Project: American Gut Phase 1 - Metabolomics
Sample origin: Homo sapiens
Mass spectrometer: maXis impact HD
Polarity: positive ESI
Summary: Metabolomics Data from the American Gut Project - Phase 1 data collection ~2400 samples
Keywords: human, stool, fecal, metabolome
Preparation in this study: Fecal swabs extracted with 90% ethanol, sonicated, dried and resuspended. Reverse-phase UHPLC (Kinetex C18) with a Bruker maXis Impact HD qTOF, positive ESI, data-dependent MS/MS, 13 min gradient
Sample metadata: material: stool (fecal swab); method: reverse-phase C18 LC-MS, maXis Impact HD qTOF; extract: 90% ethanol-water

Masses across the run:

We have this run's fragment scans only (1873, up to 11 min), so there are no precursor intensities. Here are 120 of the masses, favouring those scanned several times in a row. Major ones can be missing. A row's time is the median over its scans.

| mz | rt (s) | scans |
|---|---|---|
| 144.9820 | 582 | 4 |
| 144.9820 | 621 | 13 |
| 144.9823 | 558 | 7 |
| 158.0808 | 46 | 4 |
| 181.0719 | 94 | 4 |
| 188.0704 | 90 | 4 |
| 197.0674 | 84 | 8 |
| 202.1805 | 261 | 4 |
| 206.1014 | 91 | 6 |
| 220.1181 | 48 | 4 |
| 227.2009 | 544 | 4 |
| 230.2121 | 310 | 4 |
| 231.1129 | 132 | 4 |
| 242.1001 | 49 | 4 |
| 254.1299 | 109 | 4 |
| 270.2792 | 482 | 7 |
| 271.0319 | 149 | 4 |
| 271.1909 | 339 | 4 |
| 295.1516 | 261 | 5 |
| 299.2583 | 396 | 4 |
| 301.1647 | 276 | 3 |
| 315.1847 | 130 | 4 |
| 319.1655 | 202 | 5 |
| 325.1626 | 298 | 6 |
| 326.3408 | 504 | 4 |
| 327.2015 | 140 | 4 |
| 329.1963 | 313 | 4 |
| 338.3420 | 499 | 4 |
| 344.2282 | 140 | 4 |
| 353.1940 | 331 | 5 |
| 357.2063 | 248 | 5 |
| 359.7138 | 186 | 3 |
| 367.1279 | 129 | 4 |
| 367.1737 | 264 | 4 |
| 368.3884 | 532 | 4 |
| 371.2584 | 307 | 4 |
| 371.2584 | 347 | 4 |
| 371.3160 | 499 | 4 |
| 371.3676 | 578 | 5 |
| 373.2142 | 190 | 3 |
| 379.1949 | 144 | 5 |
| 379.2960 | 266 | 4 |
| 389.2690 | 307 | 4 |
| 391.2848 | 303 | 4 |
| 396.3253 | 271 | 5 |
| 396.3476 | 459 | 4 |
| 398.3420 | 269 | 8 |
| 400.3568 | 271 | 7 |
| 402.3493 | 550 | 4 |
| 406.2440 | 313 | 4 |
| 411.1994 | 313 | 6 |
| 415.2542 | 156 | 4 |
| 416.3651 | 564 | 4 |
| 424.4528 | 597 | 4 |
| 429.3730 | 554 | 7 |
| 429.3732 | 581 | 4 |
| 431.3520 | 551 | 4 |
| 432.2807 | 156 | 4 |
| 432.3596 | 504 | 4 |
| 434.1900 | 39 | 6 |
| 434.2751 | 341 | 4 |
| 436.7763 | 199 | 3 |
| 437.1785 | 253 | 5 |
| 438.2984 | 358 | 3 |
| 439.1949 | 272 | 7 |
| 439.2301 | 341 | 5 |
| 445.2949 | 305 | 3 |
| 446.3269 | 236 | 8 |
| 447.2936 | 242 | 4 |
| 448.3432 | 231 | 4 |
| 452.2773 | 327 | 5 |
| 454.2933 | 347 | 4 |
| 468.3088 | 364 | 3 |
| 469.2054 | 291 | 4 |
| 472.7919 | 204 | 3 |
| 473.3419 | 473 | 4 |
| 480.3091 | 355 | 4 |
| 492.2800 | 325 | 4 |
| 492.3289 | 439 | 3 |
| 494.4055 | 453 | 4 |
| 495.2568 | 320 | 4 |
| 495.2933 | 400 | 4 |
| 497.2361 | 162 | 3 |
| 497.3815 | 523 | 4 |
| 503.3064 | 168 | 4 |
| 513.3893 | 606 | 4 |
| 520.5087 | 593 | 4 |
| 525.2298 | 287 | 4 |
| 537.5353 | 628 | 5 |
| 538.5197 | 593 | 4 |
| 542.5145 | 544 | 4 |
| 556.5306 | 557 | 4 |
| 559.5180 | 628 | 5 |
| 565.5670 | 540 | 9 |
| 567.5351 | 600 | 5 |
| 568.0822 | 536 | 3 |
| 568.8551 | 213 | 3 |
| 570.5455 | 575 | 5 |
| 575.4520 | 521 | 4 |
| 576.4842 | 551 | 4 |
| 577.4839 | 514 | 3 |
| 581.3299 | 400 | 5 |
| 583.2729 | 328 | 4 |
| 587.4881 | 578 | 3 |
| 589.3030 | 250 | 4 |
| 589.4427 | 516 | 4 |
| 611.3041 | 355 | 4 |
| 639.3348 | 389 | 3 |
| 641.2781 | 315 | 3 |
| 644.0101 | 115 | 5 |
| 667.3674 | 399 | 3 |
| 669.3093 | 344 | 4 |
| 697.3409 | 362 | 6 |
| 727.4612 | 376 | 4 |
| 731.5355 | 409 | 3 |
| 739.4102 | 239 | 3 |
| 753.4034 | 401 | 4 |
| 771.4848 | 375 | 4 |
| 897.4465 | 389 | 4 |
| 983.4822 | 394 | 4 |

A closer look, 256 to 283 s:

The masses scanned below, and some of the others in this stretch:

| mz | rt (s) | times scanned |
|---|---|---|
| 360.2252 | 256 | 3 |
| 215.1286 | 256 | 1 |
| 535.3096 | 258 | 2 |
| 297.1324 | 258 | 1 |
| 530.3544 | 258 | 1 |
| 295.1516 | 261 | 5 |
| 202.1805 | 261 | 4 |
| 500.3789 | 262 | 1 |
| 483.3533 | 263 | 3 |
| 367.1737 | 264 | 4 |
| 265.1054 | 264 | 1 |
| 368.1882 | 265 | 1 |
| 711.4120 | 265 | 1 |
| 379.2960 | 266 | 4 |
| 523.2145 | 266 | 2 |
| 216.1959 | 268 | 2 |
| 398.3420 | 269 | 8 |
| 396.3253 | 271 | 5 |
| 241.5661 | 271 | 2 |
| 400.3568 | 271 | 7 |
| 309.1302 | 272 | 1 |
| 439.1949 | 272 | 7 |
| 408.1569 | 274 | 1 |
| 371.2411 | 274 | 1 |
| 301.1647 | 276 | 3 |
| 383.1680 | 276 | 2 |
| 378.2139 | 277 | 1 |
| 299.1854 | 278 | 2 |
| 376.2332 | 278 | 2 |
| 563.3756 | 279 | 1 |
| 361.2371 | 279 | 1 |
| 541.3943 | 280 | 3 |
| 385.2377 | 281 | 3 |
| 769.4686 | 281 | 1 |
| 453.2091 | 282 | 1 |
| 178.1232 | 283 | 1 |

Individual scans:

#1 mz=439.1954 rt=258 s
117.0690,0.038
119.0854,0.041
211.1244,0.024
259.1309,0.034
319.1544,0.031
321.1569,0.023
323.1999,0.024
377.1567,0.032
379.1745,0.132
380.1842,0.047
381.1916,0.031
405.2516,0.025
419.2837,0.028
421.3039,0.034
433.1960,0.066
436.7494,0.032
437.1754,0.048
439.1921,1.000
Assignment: Best ion formula, uncertain: C20H32NaO9+. A better scan would help confirm this.

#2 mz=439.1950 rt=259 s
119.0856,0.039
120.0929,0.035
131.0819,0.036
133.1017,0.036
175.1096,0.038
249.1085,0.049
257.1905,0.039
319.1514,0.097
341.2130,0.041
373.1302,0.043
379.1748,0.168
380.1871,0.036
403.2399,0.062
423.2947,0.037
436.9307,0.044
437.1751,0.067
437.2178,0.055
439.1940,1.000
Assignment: Best ion formula, uncertain: C20H32NaO9+. A better scan would help confirm this.

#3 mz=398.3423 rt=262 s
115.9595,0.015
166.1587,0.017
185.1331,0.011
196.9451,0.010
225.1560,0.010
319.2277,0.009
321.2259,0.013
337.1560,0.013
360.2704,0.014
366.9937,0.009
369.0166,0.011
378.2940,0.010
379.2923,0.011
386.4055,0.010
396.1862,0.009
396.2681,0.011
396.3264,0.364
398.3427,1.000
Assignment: Best ion formula, uncertain: C27H44NO+.

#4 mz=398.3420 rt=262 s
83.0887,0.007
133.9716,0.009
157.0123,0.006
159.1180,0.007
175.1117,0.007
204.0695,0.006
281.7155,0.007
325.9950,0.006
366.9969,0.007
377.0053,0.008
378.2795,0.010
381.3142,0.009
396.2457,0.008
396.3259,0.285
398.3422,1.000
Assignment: Ion formula C27H44NO+; adduct and structure open.

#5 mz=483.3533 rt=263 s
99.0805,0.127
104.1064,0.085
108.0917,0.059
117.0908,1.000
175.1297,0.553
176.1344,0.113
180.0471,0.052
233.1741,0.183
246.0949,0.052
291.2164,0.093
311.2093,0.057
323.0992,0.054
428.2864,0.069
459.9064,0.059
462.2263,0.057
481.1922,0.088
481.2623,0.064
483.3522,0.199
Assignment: Likely PPG (8), CC(O)COC(C)COC(C)COC(C)COC(C)COC(C)COC(C)COC(C)CO (C24H50O9, [M+H]+). Confidence 0.82.
Peaks: 99.0805 C6H11O+ | 117.0908 C6H13O2+ | 233.1741 C12H25O4+ | 291.2164 C15H31O5+ | 483.3522 precursor
Possible structures for C24H50O9 [M+H]+ (probability): PPG (8), CC(O)COC(C)COC(C)COC(C)COC(C)COC(C)COC(C)COC(C)CO: 82% | CC(O)COC(C)COC(C)COC(C)COCC(C)OCC(C)OCC(C)OCC(C)O: 3% | none of these: 15%

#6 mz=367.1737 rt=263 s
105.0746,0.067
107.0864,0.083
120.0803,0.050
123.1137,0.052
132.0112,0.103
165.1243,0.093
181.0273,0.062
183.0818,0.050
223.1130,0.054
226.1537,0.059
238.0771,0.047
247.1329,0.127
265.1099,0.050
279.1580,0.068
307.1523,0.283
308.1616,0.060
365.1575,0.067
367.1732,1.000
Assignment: Neutral losses: C2H4O2 to 307.1523, C2H8NO4P to 226.1537.

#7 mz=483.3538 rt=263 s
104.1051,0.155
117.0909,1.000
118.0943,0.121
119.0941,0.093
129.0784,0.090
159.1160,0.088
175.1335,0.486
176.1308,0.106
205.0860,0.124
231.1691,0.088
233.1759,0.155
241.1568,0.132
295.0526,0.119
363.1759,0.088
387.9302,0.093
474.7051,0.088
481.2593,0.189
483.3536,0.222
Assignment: Tentatively PPG (8), CC(O)COC(C)COC(C)COC(C)COC(C)COC(C)COC(C)COC(C)CO (C24H50O9, [M+H]+). Confidence 0.52. Likely class: Organooxygen compounds.
Peaks: 117.0909 C6H13O2+ | 159.1160 C12H15+ | 175.1335 C9H19O3+ | 205.0860 C12H13O3+ | 233.1759 C12H25O4+ | 483.3536 precursor
Possible structures for C24H50O9 [M+H]+ (probability): PPG (8), CC(O)COC(C)COC(C)COC(C)COC(C)COC(C)COC(C)COC(C)CO: 52% | none of these: 48%

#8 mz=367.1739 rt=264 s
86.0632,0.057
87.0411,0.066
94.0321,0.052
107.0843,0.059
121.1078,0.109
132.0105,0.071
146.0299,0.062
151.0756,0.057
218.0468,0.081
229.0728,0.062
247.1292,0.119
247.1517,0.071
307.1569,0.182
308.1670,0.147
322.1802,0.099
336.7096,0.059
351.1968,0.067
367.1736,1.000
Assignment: Best ion formula, uncertain: C17H28NaO7+. A better scan would help confirm this.

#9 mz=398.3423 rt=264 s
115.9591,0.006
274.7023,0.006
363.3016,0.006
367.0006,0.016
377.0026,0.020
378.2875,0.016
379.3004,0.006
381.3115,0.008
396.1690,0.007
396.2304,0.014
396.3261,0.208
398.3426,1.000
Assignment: Ion formula C27H44NO+; adduct and structure open. A better scan would help confirm this.

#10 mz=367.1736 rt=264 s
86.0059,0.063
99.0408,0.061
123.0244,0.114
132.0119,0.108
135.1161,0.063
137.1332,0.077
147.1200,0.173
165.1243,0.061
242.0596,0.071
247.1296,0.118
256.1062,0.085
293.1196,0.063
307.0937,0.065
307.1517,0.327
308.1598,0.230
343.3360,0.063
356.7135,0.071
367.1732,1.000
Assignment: Best ion formula, uncertain: C17H28NaO7+. A better scan would help confirm this.

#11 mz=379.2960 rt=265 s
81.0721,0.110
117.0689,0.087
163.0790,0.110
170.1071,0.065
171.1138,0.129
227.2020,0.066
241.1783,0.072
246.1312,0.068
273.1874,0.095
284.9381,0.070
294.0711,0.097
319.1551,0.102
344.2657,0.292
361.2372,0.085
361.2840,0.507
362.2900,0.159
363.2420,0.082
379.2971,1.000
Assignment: Best ion formula, uncertain: C22H39N2O3+.

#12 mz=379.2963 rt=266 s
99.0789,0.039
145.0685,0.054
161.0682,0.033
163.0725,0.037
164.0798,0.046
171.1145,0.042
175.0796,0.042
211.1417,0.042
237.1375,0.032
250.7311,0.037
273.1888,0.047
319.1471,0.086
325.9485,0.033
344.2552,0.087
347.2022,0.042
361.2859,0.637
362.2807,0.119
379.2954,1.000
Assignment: C22H39N2O3+; most likely C22H38N2O3 as [M+H]+. No structure assigned. A better scan would help confirm this. Confidence 0.74.
Peaks: 361.2859 C22H37N2O2+ (loss of H2O) | 379.2954 precursor

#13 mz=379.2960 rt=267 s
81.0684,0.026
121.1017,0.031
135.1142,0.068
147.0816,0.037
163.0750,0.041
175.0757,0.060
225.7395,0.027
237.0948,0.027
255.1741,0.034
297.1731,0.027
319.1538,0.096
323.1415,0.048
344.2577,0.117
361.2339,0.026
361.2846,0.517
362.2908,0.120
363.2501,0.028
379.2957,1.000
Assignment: Best ion formula, uncertain: C22H39N2O3+. Confidence 0.83.
Peaks: 121.1017 C9H13+ | 163.0750 C10H11O2+ | 175.0757 C11H11O2+ | 344.2577 C22H34NO2+ (loss of H2O + NH3) | 361.2846 C22H37N2O2+ (loss of H2O) | 379.2957 precursor

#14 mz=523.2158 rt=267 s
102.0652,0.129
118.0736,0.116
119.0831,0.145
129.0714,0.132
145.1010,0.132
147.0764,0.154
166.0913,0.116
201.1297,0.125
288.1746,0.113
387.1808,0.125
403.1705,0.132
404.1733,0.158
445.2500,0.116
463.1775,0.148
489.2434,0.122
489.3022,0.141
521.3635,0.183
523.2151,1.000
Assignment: Best ion formula, uncertain: C24H36NaO11+. A better scan would help confirm this.

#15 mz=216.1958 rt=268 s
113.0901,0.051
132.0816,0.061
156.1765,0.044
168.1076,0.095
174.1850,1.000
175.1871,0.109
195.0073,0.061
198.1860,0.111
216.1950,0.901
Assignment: C12H26NO2+; most likely C12H25NO2 as [M+H]+. No structure assigned. A better scan would help confirm this. Confidence 0.91.
Peaks: 174.1850 C10H24NO+ (loss of C2H2O) | 198.1860 C12H24NO+ (loss of H2O) | 216.1950 precursor
Possible structures for C12H25NO2 [M+H]+ (probability): CC(=O)NCCCCCCCCCCO (in silico): 9% | CCCCCCCCN(CCO)C(C)=O (in silico): 5% | none of these: 86%

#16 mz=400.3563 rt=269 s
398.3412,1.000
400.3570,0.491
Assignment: Ion formula C27H46NO+; adduct and structure open. A better scan would help confirm this.

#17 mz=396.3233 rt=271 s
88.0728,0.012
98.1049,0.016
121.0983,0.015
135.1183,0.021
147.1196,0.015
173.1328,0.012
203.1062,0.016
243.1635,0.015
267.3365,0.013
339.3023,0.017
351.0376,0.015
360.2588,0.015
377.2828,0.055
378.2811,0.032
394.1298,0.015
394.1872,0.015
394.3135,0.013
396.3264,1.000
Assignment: By mass alone: 173.1328 C13H17+.

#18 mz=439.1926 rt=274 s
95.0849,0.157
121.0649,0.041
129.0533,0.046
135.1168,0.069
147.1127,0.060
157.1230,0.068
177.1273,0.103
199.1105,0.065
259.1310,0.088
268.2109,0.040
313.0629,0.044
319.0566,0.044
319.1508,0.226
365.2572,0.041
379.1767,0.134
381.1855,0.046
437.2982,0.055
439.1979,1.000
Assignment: By mass alone: 147.1127 C6H15N2O2+, 135.1168 C10H15+, 121.0649 C8H9O+.

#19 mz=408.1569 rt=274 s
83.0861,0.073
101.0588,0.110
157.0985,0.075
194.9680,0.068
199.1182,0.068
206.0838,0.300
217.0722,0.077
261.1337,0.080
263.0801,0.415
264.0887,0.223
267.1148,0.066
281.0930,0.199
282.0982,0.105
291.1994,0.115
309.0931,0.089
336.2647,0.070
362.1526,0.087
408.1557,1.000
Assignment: Best ion formula, uncertain: C22H22N3O5+. A better scan would help confirm this.

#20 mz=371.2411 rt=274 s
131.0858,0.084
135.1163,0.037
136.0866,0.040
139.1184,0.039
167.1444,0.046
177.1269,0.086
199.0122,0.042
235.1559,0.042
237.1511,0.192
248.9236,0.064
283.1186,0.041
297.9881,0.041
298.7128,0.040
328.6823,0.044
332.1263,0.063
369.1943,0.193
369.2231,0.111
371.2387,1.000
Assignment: By mass alone: 136.0866 C7H10N3+, 131.0858 C10H11+.

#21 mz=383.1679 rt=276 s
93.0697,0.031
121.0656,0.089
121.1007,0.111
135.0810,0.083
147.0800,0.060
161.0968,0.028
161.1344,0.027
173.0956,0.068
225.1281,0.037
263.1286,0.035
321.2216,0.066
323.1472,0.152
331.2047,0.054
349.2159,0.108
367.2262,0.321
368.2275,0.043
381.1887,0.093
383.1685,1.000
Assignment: C17H28NaO8+; most likely C17H28O8 as [M+Na]+. No structure assigned.

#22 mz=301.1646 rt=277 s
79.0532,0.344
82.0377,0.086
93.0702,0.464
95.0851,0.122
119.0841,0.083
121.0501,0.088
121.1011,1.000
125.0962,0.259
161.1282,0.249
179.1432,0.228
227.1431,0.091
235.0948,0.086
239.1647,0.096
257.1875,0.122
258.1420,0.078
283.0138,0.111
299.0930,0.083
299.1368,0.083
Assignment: Ion formula C15H25O6+; adduct and structure open. A better scan would help confirm this. Confidence 0.95.
Peaks: 93.0702 C7H9+ | 95.0851 C7H11+ | 121.0501 C4H9O4+ | 121.1011 C9H13+ | 125.0962 C8H13O+ | 179.1432 C12H19O+ | 239.1647 C14H23O3+ (loss of CH2O3)

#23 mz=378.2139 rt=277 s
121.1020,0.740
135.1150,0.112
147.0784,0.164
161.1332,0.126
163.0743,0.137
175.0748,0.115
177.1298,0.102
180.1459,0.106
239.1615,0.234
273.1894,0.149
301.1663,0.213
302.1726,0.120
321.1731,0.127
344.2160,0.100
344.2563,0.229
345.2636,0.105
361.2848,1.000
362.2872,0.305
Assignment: Appears at about the same time as scan 21, and the two masses fit one molecule, C17H28O8, as [M+Na]+ there and [M+NH4]+ here. From this scan alone: No confident match or formula.

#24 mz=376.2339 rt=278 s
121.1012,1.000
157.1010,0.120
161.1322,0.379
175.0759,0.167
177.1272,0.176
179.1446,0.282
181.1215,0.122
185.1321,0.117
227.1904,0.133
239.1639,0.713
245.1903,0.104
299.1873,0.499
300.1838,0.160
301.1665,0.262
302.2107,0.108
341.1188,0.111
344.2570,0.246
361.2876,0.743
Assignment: C18H34NO7+; most likely C18H30O7 as [M+NH4]+. No structure assigned. A better scan would help confirm this. Confidence 0.89.
Peaks: 121.1012 C9H13+ | 157.1010 C12H13+ | 161.1322 C12H17+ | 175.0759 C11H11O2+ | 177.1272 C12H17O+ | 181.1215 C11H17O2+ | 185.1321 C14H17+ | 239.1639 C14H23O3+ | 245.1903 C17H25O+

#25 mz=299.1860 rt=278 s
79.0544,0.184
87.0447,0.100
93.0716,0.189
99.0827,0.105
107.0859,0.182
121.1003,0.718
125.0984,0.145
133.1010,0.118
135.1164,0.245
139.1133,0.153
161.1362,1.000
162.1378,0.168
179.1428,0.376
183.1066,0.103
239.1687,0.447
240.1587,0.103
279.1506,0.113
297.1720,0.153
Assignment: Ion formula C16H27O5+; adduct and structure open. A better scan would help confirm this. Much of the strong signal is not assigned to this ion.

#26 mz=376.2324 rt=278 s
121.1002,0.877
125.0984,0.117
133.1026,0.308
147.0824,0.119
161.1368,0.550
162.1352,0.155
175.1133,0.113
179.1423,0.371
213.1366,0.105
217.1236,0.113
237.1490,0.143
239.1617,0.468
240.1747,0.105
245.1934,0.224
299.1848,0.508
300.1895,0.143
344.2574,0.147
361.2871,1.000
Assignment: Ion formula C18H34NO7+; adduct and structure open. A better scan would help confirm this. Much of the strong signal is not assigned to this ion.

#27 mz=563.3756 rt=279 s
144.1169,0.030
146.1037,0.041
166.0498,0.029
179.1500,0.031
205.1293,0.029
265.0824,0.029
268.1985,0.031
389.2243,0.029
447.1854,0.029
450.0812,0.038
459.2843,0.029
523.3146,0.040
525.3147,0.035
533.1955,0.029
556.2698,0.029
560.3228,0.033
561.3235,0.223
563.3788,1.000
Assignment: Ion formula C27H56NaO10+; adduct and structure open. Another ion of the same compound would help confirm this.

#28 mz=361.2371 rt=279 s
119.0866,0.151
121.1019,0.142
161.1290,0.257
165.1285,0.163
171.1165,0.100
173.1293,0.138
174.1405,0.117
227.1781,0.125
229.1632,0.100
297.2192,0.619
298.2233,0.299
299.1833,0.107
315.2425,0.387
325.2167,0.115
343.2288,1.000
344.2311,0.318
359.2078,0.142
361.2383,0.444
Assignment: C22H33O4+; most likely C22H32O4 as [M+H]+. No structure assigned.

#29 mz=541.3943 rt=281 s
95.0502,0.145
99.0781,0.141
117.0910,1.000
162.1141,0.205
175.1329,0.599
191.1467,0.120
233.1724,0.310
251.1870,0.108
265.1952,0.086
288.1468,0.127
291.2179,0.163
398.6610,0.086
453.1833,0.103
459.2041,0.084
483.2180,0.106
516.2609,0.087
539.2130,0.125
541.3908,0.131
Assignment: Likely PPG (9), CC(O)COC(C)COC(C)COC(C)COC(C)COC(C)COC(C)COC(C)COC(C)CO (C27H56O10, [M+H]+). Confidence 0.83.
Peaks: 95.0502 C6H7O+ | 117.0910 C6H13O2+ | 175.1329 C9H19O3+ | 265.1952 C20H25+ | 541.3908 precursor
Possible structures for C27H56O10 [M+H]+ (probability): PPG (9), CC(O)COC(C)COC(C)COC(C)COC(C)COC(C)COC(C)COC(C)COC(C)CO: 83% | none of these: 17%

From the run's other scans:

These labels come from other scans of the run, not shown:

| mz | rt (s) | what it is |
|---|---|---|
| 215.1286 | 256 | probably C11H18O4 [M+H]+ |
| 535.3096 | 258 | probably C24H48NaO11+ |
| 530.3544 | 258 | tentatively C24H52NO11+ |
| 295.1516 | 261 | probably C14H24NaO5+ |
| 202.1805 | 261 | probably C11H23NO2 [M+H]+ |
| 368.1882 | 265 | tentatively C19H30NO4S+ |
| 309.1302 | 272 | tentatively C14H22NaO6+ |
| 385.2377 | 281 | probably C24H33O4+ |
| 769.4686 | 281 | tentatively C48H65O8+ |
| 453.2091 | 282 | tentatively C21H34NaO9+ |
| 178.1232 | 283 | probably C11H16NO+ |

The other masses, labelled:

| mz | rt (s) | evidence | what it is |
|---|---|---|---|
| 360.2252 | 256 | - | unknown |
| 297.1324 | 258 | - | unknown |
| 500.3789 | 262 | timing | probably [M+NH4]+ of the molecule that gives 483.3533 (likely PPG (8)), usually a lab contaminant |
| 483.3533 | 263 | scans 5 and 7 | likely PPG (8), C24H50O9 [M+H]+, usually a lab contaminant |
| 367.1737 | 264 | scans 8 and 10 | tentatively C17H28NaO7+ |
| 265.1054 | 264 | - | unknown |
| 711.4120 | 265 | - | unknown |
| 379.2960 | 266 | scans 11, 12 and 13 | probably C22H38N2O3 [M+H]+ |
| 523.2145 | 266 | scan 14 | tentatively C24H36NaO11+ |
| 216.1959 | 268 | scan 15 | probably C12H25NO2 [M+H]+ |
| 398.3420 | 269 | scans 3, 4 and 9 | tentatively C27H44NO+ |
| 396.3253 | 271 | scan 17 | unknown |
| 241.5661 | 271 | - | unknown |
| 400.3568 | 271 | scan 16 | probably C27H46NO+ |
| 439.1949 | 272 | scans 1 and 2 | tentatively C20H32NaO9+ |
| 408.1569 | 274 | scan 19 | tentatively C22H22N3O5+ |
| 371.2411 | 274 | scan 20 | unknown |
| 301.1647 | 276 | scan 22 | probably C15H25O6+ |
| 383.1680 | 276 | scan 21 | probably C17H28O8 [M+Na]+ |
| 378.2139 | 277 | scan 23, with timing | probably [M+NH4]+ of the molecule that gives 383.1680 (C17H28O8) |
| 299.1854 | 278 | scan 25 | probably C16H27O5+ (the spectrum may be mixed) |
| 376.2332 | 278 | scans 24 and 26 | probably C18H30O7 [M+NH4]+ |
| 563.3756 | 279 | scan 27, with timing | probably [M+Na]+ of the molecule that gives 541.3943 (likely PPG (9)), usually a lab contaminant |
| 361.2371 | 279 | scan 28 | probably C22H32O4 [M+H]+ |
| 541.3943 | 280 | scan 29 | likely PPG (9), C27H56O10 [M+H]+, usually a lab contaminant |

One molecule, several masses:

- At 263 s, 2 masses probably come from one molecule, likely PPG (8) (C24H50O9), usually a lab contaminant: 483.3533 [M+H]+ and 500.3789 [M+NH4]+.
- At 276 s, 2 masses probably come from one molecule, C17H28O8: 383.1680 [M+Na]+ and 378.2139 [M+NH4]+.
- At 280 s, 2 masses probably come from one molecule, likely PPG (9) (C27H56O10), usually a lab contaminant: 541.3943 [M+H]+ and 563.3756 [M+Na]+.